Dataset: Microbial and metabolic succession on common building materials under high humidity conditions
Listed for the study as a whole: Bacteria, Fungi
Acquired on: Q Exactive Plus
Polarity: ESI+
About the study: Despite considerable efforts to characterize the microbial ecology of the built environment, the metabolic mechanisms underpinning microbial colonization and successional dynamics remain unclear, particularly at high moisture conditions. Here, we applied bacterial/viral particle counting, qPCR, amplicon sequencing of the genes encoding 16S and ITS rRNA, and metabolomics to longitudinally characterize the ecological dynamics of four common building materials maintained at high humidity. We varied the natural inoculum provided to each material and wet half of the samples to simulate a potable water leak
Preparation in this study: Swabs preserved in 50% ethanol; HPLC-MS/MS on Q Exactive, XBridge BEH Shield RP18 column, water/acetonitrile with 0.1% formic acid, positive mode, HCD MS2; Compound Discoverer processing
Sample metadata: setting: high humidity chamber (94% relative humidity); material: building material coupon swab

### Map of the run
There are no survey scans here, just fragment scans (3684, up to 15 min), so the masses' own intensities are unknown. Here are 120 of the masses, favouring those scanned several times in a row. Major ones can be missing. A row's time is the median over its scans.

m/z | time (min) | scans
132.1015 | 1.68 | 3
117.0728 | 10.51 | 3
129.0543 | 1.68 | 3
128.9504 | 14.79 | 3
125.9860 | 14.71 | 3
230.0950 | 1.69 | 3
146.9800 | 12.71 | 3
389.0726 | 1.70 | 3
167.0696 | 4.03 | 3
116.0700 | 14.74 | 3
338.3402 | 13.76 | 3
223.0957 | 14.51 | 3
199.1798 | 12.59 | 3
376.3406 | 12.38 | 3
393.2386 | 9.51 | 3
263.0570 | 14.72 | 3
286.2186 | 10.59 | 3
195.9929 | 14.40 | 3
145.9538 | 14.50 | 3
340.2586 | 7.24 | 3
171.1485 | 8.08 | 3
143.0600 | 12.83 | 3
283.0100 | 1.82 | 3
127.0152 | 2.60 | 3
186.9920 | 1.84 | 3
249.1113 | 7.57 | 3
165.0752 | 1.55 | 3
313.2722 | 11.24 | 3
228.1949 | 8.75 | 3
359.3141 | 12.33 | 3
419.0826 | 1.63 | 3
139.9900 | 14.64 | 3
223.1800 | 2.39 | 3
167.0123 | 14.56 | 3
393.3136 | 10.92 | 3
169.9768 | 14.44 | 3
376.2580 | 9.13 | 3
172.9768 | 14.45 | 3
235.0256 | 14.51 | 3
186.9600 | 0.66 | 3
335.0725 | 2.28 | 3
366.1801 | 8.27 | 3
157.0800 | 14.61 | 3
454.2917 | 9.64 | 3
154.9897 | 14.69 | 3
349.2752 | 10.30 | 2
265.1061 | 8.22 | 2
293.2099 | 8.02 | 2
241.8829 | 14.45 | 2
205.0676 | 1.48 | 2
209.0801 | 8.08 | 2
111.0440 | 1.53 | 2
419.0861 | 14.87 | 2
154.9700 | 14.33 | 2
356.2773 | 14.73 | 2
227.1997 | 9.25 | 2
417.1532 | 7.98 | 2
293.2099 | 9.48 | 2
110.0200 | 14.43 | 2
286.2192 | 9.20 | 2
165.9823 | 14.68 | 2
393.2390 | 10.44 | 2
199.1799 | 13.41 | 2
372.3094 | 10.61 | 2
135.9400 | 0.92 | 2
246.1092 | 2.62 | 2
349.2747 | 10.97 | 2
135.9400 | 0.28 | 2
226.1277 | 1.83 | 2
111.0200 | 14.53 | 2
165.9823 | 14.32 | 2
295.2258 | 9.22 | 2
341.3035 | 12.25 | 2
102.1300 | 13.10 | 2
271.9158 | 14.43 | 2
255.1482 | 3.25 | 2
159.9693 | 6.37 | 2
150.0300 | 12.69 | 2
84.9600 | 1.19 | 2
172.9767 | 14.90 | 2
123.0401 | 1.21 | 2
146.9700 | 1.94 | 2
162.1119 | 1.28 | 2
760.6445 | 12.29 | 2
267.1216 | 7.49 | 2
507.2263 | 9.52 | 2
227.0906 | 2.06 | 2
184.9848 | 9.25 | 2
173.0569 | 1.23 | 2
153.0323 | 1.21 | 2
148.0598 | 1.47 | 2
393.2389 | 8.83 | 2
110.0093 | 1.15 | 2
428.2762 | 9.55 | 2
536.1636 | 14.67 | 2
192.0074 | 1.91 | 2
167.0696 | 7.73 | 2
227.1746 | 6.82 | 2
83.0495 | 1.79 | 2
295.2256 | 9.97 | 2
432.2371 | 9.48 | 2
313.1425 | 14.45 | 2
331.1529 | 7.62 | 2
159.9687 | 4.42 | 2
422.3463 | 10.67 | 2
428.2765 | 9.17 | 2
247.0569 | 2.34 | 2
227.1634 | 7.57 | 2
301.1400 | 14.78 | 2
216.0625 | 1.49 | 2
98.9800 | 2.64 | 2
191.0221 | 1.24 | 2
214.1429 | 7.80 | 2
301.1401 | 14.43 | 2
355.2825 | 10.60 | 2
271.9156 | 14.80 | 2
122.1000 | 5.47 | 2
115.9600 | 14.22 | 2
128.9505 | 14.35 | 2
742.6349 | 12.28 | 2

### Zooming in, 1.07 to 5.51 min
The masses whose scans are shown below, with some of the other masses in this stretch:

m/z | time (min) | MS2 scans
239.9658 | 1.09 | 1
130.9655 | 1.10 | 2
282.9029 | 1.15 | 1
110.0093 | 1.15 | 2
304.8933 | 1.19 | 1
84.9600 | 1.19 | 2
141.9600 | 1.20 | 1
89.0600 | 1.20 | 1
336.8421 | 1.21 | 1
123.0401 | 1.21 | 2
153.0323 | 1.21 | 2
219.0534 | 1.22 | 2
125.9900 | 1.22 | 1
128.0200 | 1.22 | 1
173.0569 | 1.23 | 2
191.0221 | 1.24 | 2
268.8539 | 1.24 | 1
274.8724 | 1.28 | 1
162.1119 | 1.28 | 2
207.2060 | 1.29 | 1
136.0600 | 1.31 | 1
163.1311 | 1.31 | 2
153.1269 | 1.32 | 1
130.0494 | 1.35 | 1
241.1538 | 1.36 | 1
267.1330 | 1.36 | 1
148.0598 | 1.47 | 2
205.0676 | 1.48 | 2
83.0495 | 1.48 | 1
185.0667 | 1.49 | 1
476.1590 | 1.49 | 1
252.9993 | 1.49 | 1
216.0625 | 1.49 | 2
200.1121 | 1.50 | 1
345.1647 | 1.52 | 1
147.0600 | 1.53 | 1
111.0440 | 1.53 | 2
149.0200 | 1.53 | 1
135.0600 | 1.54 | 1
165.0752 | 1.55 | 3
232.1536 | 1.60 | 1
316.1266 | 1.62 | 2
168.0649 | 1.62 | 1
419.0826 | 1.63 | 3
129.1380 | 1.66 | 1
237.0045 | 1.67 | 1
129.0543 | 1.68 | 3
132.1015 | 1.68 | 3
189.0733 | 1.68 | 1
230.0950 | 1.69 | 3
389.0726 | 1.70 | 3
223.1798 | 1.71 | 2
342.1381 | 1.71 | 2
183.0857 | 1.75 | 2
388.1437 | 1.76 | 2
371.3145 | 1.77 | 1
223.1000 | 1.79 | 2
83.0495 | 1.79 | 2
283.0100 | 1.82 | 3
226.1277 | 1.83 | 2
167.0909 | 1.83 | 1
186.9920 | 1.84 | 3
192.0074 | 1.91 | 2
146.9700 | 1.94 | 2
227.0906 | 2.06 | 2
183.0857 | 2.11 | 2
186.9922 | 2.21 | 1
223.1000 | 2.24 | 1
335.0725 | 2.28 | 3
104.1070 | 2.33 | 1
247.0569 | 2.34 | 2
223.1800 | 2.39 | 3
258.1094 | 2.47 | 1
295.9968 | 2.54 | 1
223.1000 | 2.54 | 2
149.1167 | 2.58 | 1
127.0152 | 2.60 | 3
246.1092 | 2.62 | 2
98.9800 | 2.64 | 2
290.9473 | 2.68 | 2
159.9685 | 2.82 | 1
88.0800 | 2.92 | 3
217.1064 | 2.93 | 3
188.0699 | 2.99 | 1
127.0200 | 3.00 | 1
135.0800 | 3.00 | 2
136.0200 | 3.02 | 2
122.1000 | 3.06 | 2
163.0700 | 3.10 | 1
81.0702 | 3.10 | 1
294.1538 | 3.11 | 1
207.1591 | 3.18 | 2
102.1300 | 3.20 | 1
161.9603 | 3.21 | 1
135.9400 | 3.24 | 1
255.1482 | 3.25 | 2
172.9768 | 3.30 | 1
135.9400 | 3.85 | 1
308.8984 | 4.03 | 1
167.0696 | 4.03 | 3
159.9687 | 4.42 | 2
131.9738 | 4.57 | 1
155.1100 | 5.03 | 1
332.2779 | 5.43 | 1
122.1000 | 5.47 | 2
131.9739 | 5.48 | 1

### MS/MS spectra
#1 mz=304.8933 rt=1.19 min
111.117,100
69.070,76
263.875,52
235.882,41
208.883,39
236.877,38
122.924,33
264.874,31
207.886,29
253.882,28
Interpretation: Reads as inorganic or metal-containing ion. Confidence 0.65.

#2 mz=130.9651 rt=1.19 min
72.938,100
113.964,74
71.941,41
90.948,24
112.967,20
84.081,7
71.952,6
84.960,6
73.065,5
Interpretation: No annotation.

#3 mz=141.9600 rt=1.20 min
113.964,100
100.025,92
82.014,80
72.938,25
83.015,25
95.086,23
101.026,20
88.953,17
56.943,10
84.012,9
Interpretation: Not annotated.

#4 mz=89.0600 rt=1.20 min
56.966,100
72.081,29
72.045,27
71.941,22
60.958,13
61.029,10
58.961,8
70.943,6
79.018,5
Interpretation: Ion formula probably C4H9O2+. This scan alone may not settle the call. Much of the strong signal is not assigned to this ion.

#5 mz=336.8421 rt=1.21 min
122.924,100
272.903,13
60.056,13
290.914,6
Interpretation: Reads as inorganic or metal-containing ion. Confidence 0.80.

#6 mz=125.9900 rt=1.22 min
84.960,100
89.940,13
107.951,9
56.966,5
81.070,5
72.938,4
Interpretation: Reads as inorganic or metal-containing ion. Confidence 0.80.

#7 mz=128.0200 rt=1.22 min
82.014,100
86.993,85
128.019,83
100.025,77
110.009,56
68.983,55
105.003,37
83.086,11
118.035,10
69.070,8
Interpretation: Reads as magnesium adduct ion (MgC3H6NO3+). Confidence 0.56.

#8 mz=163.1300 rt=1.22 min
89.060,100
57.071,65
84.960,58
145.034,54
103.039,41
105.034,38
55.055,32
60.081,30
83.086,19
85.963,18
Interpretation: Low-mass fragments fit 89.060 C4H9O2+. Commonly read as 89.060 (polyethylene glycol unit), though other structures fit.

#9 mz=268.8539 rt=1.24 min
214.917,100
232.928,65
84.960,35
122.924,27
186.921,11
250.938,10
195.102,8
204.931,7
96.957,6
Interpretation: Reads as inorganic or metal-containing ion. Confidence 0.80.

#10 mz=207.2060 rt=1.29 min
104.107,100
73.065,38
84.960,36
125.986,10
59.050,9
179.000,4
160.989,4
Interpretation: Possibly a dimer of the ion at 104.107. Low-mass fragments fit 104.107 C5H14NO+. Commonly read as 104.107 (choline), though other structures fit.

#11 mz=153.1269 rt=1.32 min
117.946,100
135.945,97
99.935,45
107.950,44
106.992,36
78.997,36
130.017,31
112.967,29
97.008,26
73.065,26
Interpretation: Ion formula probably C10H17O+. This scan alone may not settle the call. Much of the strong signal is not assigned to this ion.

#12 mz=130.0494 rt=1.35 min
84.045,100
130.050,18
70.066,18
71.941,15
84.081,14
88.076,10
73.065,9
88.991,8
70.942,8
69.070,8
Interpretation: Likely formula C5H7NO3 ([M+H]+, ion C5H8NO3+). Confidence 0.75.
Structure candidates, most likely first:
Pyroglutamic acid, O=C1CCC(C(=O)O)N1 as [M+H]+ (0.07)
glutamic acid, NC(CCC(=O)O)C(=O)O as [M+H-H2O]+ (0.05)
none of these (0.88)
Assigned peaks:
130.050 C5H8NO3+ (precursor)
84.045 C4H6NO+ (loss of CH2O2)

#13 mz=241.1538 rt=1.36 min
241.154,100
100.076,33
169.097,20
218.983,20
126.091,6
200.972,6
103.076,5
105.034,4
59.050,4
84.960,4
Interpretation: Ion formula probably C12H21N2O3+. Confidence 0.83.
Assigned peaks:
241.154 C12H21N2O3+ (precursor)
169.097 C8H13N2O2+ (loss of C4H8O)
126.091 C7H12NO+
105.034 C7H5O+
103.076 C5H11O2+
100.076 C5H10NO+
59.050 C3H7O+

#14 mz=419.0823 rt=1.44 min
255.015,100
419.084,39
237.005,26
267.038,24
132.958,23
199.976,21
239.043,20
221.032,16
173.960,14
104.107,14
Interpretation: Low-mass fragments fit 104.107 C5H14NO+. Tentative formulas, best first: C12H20N4NaO9S+, score 0.23; C18H19N4O4S2+, score 0.15.

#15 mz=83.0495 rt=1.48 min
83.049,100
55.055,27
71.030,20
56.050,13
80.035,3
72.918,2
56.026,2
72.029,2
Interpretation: Ion formula C5H7O+; adduct and structure open.

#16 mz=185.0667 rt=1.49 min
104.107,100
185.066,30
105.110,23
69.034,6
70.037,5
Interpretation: [M+H]+ of C5H13NO4S, probably choline sulfate, C[N+](C)(C)CCOS(=O)(=O)[O-]. Confidence 0.78. Class: Organic sulfuric acids and derivatives. The selected precursor is its M+1 isotope peak.

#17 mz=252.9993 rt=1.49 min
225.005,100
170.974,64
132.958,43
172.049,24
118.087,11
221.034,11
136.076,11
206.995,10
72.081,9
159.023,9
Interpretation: Precursor loses CO to 225.005.

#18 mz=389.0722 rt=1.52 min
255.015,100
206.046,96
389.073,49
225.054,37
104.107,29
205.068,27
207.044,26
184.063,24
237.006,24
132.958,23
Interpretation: Low-mass fragments fit 104.107 C5H14NO+. Commonly read as 104.107 (choline), though other structures fit.

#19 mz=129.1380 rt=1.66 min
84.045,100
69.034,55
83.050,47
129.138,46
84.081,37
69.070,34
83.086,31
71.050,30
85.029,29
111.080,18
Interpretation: Likely formula C7H16N2 ([M+H]+, ion C7H17N2+). Much of the strong signal is not assigned to this ion.

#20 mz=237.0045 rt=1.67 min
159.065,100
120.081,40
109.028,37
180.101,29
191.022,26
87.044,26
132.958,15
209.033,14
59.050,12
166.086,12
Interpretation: Low-mass fragments fit 109.028 C6H5O2+.

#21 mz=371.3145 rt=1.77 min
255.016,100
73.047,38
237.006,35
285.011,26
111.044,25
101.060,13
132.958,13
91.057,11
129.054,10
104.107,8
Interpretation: Low-mass fragments fit 111.044 C6H7O2+, 104.107 C5H14NO+, 101.060 C5H9O2+.

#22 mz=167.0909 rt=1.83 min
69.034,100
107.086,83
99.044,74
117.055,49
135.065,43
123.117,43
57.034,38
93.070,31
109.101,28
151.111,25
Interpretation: Likely formula C6H14O5 ([M+H]+, ion C6H15O5+). Confidence 0.73.
Structure candidates for C6H14O5 [M+H]+, most likely first:
Diglycerol, OCC(O)COCC(O)CO (0.25)
Fucitol, CC(O)C(O)C(O)C(O)CO (0.13)
5-methoxypentane-1,2,3,4-tetrol, COCC(O)C(O)C(O)CO (0.04)
none of these (0.58)
Assigned peaks:
135.065 C5H11O4+ (loss of CH4O)
117.055 C5H9O3+
99.044 C5H7O2+
69.034 C4H5O+
57.034 C3H5O+

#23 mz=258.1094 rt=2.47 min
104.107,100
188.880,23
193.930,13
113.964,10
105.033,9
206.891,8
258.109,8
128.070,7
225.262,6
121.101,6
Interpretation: Ion formula probably C8H21NO6P+. Confidence 0.77.
Assigned peaks:
258.109 C8H21NO6P+ (precursor)
128.070 C6H10NO2+
105.033 C7H5O+
104.107 C5H14NO+

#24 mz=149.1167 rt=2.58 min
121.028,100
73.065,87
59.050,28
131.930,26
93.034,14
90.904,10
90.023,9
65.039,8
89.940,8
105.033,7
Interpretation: Ion formula C7H17O3+; adduct and structure open. This ion alone may not settle the call.

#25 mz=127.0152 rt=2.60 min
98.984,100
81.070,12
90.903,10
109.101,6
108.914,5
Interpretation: [M+H]+ of C2H7O4P, probably Ethyl dihydrogen phosphate, CCOP(=O)(O)O. Confidence 0.73.
Structure candidates for C2H7O4P [M+H]+, most likely first:
Ethyl dihydrogen phosphate, CCOP(=O)(O)O (0.73)
none of these (0.27)
Assigned peaks:
98.984 H4O4P+ (loss of C2H4)

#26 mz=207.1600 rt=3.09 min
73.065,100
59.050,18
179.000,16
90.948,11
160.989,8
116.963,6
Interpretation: Low-mass fragments fit 73.065 C4H9O+, 59.050 C3H7O+.

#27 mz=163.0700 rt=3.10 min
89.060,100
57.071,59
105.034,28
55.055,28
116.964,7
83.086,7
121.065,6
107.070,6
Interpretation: Low-mass fragments fit 107.070 C4H11O3+, 89.060 C4H9O2+. Commonly read as 89.060 (polyethylene glycol unit), though other structures fit. Tentative formulas, best first: C5H11N2O4+, score 0.34.

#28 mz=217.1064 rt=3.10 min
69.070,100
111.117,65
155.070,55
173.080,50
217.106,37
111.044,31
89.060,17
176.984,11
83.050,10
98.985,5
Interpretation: Likely formula C10H16O5 ([M+H]+, ion C10H17O5+). Confidence 0.87.
Assigned peaks:
217.106 C10H17O5+ (precursor)
173.080 C8H13O4+ (loss of C2H4O)
155.070 C8H11O3+ (loss of C2H6O2)
111.117 C8H15+
111.044 C6H7O2+
89.060 C4H9O2+
83.050 C5H7O+
69.070 C5H9+

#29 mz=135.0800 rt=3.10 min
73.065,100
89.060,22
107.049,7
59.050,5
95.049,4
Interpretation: Ion formula C9H11O+; adduct and structure open.

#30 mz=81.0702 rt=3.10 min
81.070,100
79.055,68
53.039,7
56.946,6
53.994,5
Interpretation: Ion formula probably C6H9+.

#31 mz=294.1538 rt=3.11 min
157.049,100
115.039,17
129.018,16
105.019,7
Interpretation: [M+NH4]+ of C12H20O7, probably Triethyl citrate, CCOC(=O)CC(O)(CC(=O)OCC)C(=O)OCC. Confidence 0.88. Class: Carboxylic acids and derivatives.
Structure candidates for C12H20O7 [M+NH4]+, most likely first:
Triethyl citrate, CCOC(=O)CC(O)(CC(=O)OCC)C(=O)OCC (0.88)
none of these (0.12)
Assigned peaks:
157.049 C7H9O4+
129.018 C5H5O4+
115.039 C5H7O3+
105.019 C3H5O4+

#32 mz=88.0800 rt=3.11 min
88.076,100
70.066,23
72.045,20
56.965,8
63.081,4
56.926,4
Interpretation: Not annotated.

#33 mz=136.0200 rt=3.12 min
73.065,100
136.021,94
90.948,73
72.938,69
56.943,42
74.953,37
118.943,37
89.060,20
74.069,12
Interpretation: Unassigned.

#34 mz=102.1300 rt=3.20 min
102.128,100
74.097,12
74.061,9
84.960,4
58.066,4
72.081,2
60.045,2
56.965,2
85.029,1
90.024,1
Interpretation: Likely formula C6H15N ([M+H]+, ion C6H16N+).

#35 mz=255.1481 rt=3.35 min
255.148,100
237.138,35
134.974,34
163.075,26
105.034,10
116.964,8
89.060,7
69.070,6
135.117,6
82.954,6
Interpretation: Ion formula probably C16H19N2O+. This scan alone may not settle the call.

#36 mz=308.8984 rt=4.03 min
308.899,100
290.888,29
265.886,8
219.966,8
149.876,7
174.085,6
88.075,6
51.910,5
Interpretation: Reads as inorganic or metal-containing ion. Confidence 0.65.

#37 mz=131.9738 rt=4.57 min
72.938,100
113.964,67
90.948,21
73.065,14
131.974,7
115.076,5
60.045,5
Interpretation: Reads as inorganic or metal-containing ion. Confidence 0.80.

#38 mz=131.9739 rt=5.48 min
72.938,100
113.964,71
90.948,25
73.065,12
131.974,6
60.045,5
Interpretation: Reads as inorganic or metal-containing ion. Confidence 0.80.

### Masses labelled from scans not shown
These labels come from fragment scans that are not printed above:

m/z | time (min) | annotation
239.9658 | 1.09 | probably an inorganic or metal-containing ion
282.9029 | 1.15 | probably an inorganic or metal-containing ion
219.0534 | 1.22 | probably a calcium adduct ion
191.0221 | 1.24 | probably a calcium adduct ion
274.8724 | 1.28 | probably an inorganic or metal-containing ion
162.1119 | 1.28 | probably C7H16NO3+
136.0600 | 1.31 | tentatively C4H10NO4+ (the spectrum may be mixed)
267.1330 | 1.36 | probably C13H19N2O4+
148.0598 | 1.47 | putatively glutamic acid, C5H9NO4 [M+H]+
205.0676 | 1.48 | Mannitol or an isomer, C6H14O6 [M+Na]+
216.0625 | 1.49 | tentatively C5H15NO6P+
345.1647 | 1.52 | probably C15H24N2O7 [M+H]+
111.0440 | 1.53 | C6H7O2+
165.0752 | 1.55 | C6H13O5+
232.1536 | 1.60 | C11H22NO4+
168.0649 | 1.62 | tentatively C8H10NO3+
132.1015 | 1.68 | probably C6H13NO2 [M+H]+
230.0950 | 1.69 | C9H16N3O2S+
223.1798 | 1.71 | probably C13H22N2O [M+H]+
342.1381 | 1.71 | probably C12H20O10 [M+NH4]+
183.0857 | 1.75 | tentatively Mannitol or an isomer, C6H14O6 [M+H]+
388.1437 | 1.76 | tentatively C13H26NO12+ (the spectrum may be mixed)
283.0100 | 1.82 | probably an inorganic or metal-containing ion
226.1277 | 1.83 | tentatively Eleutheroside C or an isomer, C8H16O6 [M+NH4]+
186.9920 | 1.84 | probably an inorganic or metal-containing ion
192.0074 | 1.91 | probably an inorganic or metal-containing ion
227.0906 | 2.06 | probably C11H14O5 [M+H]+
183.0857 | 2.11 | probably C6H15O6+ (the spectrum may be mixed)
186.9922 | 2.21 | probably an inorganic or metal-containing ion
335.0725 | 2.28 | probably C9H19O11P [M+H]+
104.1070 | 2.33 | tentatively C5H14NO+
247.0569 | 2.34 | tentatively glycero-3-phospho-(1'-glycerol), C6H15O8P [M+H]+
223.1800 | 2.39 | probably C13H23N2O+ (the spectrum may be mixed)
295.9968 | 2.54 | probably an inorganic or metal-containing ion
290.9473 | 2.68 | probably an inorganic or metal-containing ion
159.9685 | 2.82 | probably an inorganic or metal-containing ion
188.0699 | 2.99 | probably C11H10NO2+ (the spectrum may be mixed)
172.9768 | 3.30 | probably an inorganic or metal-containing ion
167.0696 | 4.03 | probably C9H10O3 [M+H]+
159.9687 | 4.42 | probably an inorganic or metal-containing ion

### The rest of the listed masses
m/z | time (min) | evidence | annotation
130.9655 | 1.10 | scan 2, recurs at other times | no label (perhaps background, or a peak's tail)
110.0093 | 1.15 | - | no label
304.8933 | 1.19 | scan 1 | probably an inorganic or metal-containing ion
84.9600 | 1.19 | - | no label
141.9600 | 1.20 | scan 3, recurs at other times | no label (perhaps background, or a peak's tail)
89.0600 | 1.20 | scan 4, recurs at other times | tentatively C4H9O2+ (the spectrum may be mixed) (perhaps background, or a peak's tail)
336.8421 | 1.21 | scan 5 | probably an inorganic or metal-containing ion
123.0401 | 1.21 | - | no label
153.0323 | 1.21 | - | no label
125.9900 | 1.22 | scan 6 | probably an inorganic or metal-containing ion
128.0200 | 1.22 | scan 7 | probably a magnesium adduct ion
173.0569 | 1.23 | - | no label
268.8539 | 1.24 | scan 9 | probably an inorganic or metal-containing ion
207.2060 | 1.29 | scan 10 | no label
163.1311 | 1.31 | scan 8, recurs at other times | no label (perhaps background, or a peak's tail)
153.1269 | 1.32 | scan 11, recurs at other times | tentatively C10H17O+ (the spectrum may be mixed) (perhaps background, or a peak's tail)
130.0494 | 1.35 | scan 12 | probably C5H7NO3 [M+H]+
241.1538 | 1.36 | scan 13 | tentatively C12H21N2O3+
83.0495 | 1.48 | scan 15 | probably C5H7O+
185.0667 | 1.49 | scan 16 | perhaps an isotope peak of C5H14NO4S+
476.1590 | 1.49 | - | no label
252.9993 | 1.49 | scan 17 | no label
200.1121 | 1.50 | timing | probably [M+NH4]+ of the molecule that gives 205.0676 (Mannitol or an isomer)
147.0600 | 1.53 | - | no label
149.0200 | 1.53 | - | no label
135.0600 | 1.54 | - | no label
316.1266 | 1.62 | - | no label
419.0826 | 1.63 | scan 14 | no label
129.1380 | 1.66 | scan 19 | probably C7H16N2 [M+H]+ (the spectrum may be mixed)
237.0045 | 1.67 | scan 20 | no label
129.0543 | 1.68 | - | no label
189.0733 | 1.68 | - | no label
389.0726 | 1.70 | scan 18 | no label
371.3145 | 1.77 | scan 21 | no label
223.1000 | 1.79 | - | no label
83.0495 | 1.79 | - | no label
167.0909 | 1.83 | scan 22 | probably C6H14O5 [M+H]+
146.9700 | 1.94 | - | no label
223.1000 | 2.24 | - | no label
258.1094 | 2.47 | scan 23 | tentatively C8H21NO6P+
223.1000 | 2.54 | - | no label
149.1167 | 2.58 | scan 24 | probably C7H17O3+
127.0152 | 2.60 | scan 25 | likely Ethyl dihydrogen phosphate, C2H7O4P [M+H]+
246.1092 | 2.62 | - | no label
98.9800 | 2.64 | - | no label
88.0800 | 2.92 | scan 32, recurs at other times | no label (perhaps background, or a peak's tail)
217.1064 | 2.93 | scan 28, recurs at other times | probably C10H16O5 [M+H]+ (perhaps background, or a peak's tail)
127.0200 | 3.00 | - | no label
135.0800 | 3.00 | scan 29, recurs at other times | probably C9H11O+ (perhaps background, or a peak's tail)
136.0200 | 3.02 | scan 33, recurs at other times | no label (perhaps background, or a peak's tail)
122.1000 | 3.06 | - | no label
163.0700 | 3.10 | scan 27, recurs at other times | no label (perhaps background, or a peak's tail)
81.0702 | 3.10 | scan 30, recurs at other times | tentatively C6H9+ (perhaps background, or a peak's tail)
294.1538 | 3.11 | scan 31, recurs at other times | likely Triethyl citrate, C12H20O7 [M+NH4]+, usually a lab contaminant (perhaps background, or a peak's tail)
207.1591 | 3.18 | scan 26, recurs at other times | no label (perhaps background, or a peak's tail)
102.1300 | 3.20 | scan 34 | probably C6H15N [M+H]+
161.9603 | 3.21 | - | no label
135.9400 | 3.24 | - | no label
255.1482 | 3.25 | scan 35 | tentatively C16H19N2O+
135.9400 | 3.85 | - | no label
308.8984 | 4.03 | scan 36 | probably an inorganic or metal-containing ion
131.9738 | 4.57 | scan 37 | probably an inorganic or metal-containing ion
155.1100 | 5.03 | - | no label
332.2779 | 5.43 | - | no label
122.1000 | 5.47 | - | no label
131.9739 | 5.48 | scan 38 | probably an inorganic or metal-containing ion

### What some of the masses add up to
- At 1.48 min, 2 masses probably come from one molecule, Mannitol or an isomer (C6H14O6): 205.0676 [M+Na]+ and 200.1121 [M+NH4]+.